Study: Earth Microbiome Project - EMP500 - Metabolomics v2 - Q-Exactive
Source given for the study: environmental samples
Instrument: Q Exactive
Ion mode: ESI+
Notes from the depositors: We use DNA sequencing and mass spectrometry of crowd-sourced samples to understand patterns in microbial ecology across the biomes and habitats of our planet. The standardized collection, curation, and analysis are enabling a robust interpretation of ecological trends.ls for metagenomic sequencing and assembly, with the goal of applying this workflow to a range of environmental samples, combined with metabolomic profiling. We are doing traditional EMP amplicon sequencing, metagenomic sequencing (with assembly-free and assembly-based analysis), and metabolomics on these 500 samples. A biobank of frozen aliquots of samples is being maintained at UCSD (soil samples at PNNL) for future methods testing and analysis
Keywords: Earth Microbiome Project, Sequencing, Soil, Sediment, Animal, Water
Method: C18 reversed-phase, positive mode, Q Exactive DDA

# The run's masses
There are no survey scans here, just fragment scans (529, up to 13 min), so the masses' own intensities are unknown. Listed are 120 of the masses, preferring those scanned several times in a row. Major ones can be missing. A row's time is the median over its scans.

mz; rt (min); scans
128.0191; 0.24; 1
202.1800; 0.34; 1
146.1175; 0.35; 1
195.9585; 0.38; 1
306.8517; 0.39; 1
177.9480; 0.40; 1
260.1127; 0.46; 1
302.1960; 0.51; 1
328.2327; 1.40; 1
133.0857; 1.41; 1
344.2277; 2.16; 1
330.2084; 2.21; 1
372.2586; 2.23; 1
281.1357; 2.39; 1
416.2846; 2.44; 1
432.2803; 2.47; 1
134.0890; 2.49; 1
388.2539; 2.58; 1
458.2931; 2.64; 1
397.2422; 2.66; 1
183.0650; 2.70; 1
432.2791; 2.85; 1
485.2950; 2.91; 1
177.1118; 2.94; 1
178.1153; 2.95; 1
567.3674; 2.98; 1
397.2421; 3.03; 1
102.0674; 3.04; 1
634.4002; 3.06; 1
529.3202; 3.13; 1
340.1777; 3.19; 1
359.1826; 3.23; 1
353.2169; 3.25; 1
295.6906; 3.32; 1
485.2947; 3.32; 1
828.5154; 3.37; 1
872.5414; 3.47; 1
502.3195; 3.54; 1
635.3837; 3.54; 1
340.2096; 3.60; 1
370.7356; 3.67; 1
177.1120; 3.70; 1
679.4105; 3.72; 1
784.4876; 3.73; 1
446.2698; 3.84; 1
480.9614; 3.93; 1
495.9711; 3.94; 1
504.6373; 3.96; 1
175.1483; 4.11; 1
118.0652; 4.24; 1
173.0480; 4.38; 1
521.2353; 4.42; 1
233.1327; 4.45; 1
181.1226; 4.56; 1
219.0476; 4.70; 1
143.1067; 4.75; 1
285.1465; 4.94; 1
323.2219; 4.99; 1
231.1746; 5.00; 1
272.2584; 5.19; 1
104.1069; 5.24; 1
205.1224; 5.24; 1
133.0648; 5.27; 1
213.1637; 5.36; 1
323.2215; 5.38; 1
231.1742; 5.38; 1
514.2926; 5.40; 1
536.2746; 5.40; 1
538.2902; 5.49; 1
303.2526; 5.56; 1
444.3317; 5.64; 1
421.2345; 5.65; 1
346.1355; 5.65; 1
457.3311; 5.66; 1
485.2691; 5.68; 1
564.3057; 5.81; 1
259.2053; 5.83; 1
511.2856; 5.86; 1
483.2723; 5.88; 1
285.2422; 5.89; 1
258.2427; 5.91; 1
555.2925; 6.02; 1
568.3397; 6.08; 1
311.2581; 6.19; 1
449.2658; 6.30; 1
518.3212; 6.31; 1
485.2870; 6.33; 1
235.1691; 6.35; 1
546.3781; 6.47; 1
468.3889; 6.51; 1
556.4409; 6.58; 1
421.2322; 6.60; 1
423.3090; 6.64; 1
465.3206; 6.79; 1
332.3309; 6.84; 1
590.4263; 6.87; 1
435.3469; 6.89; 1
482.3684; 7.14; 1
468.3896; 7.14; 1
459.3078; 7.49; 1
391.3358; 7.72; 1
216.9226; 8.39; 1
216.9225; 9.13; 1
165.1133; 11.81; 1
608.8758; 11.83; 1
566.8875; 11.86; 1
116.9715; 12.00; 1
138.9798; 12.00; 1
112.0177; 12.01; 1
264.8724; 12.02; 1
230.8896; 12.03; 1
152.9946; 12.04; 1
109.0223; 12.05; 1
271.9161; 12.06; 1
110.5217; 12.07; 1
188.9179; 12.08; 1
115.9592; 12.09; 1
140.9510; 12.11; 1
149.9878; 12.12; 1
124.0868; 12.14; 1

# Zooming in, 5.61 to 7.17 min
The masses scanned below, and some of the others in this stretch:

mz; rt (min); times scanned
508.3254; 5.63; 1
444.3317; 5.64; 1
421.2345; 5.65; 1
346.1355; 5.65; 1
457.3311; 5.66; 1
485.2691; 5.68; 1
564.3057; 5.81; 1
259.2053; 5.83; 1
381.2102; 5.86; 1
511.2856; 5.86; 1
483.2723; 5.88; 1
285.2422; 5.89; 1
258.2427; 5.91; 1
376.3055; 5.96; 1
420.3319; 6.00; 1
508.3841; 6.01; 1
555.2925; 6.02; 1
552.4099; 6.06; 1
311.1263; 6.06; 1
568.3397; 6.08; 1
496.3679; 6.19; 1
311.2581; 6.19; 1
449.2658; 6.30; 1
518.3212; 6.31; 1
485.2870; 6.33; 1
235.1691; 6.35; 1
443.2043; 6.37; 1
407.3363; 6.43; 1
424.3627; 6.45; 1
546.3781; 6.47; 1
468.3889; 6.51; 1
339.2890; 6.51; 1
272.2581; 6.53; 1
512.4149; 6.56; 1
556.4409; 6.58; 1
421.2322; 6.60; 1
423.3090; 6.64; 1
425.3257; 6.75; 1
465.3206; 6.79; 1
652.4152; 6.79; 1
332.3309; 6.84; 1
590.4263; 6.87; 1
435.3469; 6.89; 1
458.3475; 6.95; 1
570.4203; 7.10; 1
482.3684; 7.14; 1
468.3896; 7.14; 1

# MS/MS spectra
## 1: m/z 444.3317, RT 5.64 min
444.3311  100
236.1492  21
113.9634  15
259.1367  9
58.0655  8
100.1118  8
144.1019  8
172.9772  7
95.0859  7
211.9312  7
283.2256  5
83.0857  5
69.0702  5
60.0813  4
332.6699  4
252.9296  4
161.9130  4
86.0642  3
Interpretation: Level 3: LDGTS 14:1 | C24H45NO6 | [M+H]+.
Assigned peaks: 58.0655 C3H8N+; 69.0702 C5H9+; 83.0857 C6H11+; 95.0859 C7H11+; 100.1118 C6H14N+; 144.1019 C7H14NO2+; 236.1492 C10H22NO5+; 283.2256 C17H31O3+; 444.3311 C24H46NO6+ (precursor)

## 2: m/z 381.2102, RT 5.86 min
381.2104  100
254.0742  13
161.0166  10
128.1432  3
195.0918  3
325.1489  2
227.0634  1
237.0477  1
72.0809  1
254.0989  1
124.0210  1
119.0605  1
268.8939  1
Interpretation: Candidate ion formulas, none certain: C22H29N4S+, score 0.58. If right, neutral C22H28N4S, [M+H]+. If C22H29N4S+: assigned product ions: 325.1489 C18H21N4S+, 254.0989 C16H16NS+, 254.0742 C14H12N3S+, 237.0477 C14H9N2S+, 227.0634 C13H11N2S+, 195.0918 C13H11N2+, 161.0166 C8H5N2S+, 128.1432 C8H18N+, 124.0210 C6H6NS+, 119.0605 C7H7N2+, 72.0809 C4H10N+. Mass differences fit C4H8 to 325.1489.

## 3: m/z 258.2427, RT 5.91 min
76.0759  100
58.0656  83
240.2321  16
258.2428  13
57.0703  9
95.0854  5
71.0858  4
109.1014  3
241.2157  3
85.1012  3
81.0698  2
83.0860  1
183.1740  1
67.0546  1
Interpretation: C15H32NO2+; most likely C15H31NO2 as [M+H]+. No structure assigned.
Assigned peaks: 57.0703 C4H9+; 58.0656 C3H8N+; 71.0858 C5H11+; 76.0759 C3H10NO+; 95.0854 C7H11+; 240.2321 C15H30NO+ (loss of H2O); 258.2428 C15H32NO2+ (precursor)

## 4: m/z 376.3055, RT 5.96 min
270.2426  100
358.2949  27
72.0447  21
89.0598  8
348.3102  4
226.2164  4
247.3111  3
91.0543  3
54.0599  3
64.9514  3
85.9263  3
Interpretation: Tentative composition C20H42NO5+.
Assigned peaks: 72.0447 C3H6NO+; 270.2426 C16H32NO2+; 348.3102 C19H42NO4+ (loss of CO); 358.2949 C20H40NO4+ (loss of H2O)

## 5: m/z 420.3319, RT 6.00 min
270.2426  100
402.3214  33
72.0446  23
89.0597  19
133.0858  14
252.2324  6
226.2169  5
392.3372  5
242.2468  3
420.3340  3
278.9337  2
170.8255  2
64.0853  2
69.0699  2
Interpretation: Tentative composition C22H46NO6+.
Assigned peaks: 72.0446 C3H6NO+; 226.2169 C14H28NO+; 270.2426 C16H32NO2+; 392.3372 C21H46NO5+ (loss of CO); 402.3214 C22H44NO5+ (loss of H2O); 420.3340 C22H46NO6+ (precursor)

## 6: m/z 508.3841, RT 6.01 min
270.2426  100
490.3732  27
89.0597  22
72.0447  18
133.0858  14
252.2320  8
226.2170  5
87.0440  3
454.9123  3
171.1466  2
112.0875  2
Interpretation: Formula only (level 4): C26H53NO8, [M+H]+.
Assigned peaks: 72.0447 C3H6NO+; 89.0597 C4H9O2+; 133.0858 C6H13O3+; 226.2170 C14H28NO+; 252.2320 C16H30NO+; 270.2426 C16H32NO2+; 490.3732 C26H52NO7+ (loss of H2O)

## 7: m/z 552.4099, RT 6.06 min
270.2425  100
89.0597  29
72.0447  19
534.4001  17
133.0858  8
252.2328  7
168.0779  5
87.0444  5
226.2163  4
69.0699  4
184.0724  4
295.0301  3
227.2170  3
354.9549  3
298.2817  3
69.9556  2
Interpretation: Best formula C28H57NO9 as [M+H]+; not identified further.
Assigned peaks: 72.0447 C3H6NO+; 87.0444 C4H7O2+; 89.0597 C4H9O2+; 133.0858 C6H13O3+; 226.2163 C14H28NO+; 252.2328 C16H30NO+; 270.2425 C16H32NO2+; 534.4001 C28H56NO8+ (loss of H2O)

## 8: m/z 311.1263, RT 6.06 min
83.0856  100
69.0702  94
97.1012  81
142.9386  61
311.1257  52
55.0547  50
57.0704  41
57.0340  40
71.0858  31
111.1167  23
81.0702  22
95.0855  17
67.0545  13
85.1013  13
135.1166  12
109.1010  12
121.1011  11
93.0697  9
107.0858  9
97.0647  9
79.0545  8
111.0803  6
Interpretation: Formula only (level 4): C17H20O4, [M+Na]+.
Assigned peaks: 55.0547 C4H7+; 57.0340 C3H5O+; 57.0704 C4H9+; 67.0545 C5H7+; 69.0702 C5H9+; 71.0858 C5H11+; 79.0545 C6H7+; 81.0702 C6H9+; 83.0856 C6H11+; 85.1013 C6H13+; 93.0697 C7H9+; 95.0855 C7H11+; 97.0647 C6H9O+; 97.1012 C7H13+; 107.0858 C8H11+; 109.1010 C8H13+; 111.0803 C7H11O+; 111.1167 C8H15+; 121.1011 C9H13+; 135.1166 C10H15+; 311.1257 C17H20NaO4+ (precursor)

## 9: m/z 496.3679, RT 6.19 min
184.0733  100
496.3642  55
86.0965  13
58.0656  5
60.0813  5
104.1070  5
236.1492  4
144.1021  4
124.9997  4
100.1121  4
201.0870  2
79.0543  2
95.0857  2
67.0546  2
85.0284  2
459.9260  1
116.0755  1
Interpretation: Low-mass fragments fit 86.0965 C5H12N+, 58.0656 C3H8N+.

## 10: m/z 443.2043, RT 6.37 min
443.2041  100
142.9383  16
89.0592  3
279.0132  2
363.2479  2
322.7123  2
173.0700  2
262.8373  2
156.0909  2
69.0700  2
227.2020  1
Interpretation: Mass differences fit SO3 to 363.2479. Low-mass fragments fit 89.0592 C4H9O2+, 69.0700 C5H9+.

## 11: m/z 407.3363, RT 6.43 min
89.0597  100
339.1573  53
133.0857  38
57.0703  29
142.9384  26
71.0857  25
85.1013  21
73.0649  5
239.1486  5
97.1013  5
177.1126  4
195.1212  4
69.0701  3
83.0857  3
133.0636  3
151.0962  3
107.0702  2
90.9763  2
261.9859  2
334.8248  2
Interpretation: Laureth-5, CCCCCCCCCCCCOCCOCCOCCOCCOCCO or a close isomer (C22H46O6, [M+H]+).
Assigned peaks: 57.0703 C4H9+; 71.0857 C5H11+; 73.0649 C4H9O+; 85.1013 C6H13+; 97.1013 C7H13+; 239.1486 C10H23O6+
Ranked candidates for C22H46O6 [M+H]+: Laureth-5, CCCCCCCCCCCCOCCOCCOCCOCCOCCO, p=0.43; other, p=0.57

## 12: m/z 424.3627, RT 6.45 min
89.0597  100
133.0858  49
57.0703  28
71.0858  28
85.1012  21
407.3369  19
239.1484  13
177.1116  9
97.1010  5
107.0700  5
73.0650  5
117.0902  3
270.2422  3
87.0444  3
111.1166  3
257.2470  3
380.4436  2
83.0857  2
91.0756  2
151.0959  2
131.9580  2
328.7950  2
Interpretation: Elutes with scan 11, and the two masses fit one molecule, C22H46O6, as [M+H]+ there and [M+NH4]+ here. Laureth-5, CCCCCCCCCCCCOCCOCCOCCOCCOCCO or a close isomer (C22H46O6, [M+NH4]+). Likely class: Organooxygen compounds.
Assigned peaks: 57.0703 C4H9+; 71.0858 C5H11+; 73.0650 C4H9O+; 85.1012 C6H13+; 97.1010 C7H13+; 107.0700 C4H11O3+; 239.1484 C10H23O6+; 407.3369 C22H47O6+ (loss of NH3)
Ranked candidates for C22H46O6 [M+NH4]+: Laureth-5, CCCCCCCCCCCCOCCOCCOCCOCCOCCO, p=0.35; CCCCCC(C)CCCCCOCCOCCOCCOCCOCCO, p=0.07; CCCCCCCCC(C)CCOCCOCCOCCOCCOCCO, p=0.06; CCCCCCC(C)CCCCOCCOCCOCCOCCOCCO, p=0.03; other, p=0.49

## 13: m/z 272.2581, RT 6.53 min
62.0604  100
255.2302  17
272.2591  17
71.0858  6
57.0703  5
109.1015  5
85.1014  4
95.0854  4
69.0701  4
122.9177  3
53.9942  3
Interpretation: Lipid: NAE 14:0 (C16H33NO2, [M+H]+).
Assigned peaks: 57.0703 C4H9+; 62.0604 C2H8NO+; 71.0858 C5H11+; 85.1014 C6H13+; 95.0854 C7H11+; 109.1015 C8H13+; 272.2591 C16H34NO2+ (precursor)

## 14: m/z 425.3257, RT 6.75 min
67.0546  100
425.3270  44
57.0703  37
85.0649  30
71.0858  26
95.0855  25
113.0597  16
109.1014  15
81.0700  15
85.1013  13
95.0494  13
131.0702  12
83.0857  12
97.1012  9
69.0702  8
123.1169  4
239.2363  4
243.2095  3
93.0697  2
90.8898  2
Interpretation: Ion formula C25H45O5+; adduct and structure open.
Assigned peaks: 57.0703 C4H9+; 67.0546 C5H7+; 69.0702 C5H9+; 71.0858 C5H11+; 81.0700 C6H9+; 83.0857 C6H11+; 85.0649 C5H9O+; 85.1013 C6H13+; 95.0494 C6H7O+; 95.0855 C7H11+; 97.1012 C7H13+; 109.1014 C8H13+; 113.0597 C6H9O2+; 123.1169 C9H15+; 131.0702 C6H11O3+; 239.2363 C16H31O+; 425.3270 C25H45O5+ (precursor)

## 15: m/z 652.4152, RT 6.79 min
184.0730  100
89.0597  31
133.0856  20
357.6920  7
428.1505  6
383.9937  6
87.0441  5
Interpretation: Candidate ion formulas, none certain: C32H63NO10P+, score 0.08. Low-mass fragments fit 89.0597 C4H9O2+, 87.0441 C4H7O2+.

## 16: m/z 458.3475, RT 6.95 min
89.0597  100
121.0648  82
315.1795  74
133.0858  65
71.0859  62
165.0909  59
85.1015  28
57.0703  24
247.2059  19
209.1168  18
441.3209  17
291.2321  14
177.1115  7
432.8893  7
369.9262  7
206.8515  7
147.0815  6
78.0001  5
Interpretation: Ion formula C25H48NO6+; adduct and structure open. Likely class: Benzene and substituted derivatives.
Assigned peaks: 57.0703 C4H9+; 71.0859 C5H11+; 85.1015 C6H13+; 121.0648 C8H9O+; 165.0909 C10H13O2+; 209.1168 C12H17O3+; 247.2059 C17H27O+; 315.1795 C16H27O6+; 441.3209 C25H45O6+ (loss of NH3)

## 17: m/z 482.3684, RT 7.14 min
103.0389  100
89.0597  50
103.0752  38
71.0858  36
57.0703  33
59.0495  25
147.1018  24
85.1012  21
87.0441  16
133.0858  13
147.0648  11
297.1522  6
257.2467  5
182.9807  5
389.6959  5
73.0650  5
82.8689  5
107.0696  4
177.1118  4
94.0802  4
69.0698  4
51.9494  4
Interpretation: C24H52NO8+; most likely C24H48O8 as [M+NH4]+. No structure assigned.
Assigned peaks: 57.0703 C4H9+; 59.0495 C3H7O+; 71.0858 C5H11+; 73.0650 C4H9O+; 85.1012 C6H13+; 87.0441 C4H7O2+; 89.0597 C4H9O2+; 103.0389 C4H7O3+; 103.0752 C5H11O2+; 107.0696 C4H11O3+; 133.0858 C6H13O3+; 147.0648 C6H11O4+; 147.1018 C7H15O3+; 177.1118 C8H17O4+; 257.2467 C16H33O2+
Ranked candidates for C24H48O8 [M+NH4]+: 3,6,9,12,15,18-Hexaoxatriacontanoic acid, CCCCCCCCCCCCOCCOCCOCCOCCOCCOCC(=O)O, p=0.24; CCCCCCCCOCCOCCOCCOCCOCCOCC(=O)OC(C)(C)C, p=0.07; other, p=0.69

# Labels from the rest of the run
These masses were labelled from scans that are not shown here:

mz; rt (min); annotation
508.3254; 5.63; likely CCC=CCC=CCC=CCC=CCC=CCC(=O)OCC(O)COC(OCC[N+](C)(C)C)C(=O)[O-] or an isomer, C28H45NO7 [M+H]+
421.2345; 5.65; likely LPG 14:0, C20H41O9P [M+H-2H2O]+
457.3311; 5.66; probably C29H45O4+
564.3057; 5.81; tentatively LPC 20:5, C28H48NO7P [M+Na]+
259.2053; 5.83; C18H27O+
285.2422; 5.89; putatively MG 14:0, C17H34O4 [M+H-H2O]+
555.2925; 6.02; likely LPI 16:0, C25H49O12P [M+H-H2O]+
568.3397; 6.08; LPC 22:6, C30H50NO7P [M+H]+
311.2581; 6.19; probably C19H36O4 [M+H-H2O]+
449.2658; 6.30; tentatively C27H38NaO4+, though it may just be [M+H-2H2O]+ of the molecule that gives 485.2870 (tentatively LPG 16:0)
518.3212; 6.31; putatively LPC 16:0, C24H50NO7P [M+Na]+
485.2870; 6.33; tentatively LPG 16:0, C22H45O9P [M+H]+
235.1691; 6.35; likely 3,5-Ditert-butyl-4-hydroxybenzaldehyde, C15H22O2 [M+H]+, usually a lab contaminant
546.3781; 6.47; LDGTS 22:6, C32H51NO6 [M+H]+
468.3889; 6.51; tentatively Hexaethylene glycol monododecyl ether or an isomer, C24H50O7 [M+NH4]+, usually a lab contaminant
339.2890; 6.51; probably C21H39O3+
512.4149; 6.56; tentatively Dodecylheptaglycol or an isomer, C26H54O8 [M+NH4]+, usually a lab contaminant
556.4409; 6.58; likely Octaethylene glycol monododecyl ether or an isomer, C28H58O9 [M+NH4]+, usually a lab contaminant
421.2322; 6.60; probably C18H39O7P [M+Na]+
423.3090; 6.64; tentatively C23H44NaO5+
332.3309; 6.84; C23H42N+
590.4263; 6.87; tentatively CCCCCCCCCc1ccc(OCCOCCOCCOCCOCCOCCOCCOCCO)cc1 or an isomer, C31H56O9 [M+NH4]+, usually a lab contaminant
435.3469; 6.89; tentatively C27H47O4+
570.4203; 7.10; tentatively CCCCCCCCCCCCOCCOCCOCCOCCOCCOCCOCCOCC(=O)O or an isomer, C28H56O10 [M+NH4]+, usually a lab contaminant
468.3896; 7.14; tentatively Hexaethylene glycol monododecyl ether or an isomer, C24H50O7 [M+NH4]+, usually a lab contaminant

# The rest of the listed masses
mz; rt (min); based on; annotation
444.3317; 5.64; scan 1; LDGTS 14:1, C24H45NO6 [M+H]+
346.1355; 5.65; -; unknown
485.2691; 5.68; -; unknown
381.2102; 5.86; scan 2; unknown
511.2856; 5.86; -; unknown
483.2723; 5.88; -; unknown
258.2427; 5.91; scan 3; probably C15H31NO2 [M+H]+
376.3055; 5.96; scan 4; tentatively C20H42NO5+
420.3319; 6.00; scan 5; tentatively C22H46NO6+
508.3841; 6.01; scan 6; probably C26H53NO8 [M+H]+
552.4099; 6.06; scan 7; probably C28H57NO9 [M+H]+
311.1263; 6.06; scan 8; probably C17H20O4 [M+Na]+
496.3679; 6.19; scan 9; unknown
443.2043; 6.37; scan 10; unknown
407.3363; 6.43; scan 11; Laureth-5 or an isomer, C22H46O6 [M+H]+, usually a lab contaminant
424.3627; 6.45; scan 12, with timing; probably [M+NH4]+ of the molecule that gives 407.3363 (Laureth-5 or an isomer), usually a lab contaminant
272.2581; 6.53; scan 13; NAE 14:0, C16H33NO2 [M+H]+
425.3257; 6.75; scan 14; C25H45O5+
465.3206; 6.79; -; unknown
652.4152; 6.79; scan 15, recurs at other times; unknown (perhaps background, or a peak's tail)
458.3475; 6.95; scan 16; C25H48NO6+
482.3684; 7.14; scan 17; probably C24H48O8 [M+NH4]+

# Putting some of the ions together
- At 6.43 min, 2 masses probably come from one molecule, Laureth-5 or an isomer (C22H46O6), usually a lab contaminant: 407.3363 [M+H]+ and 424.3627 [M+NH4]+.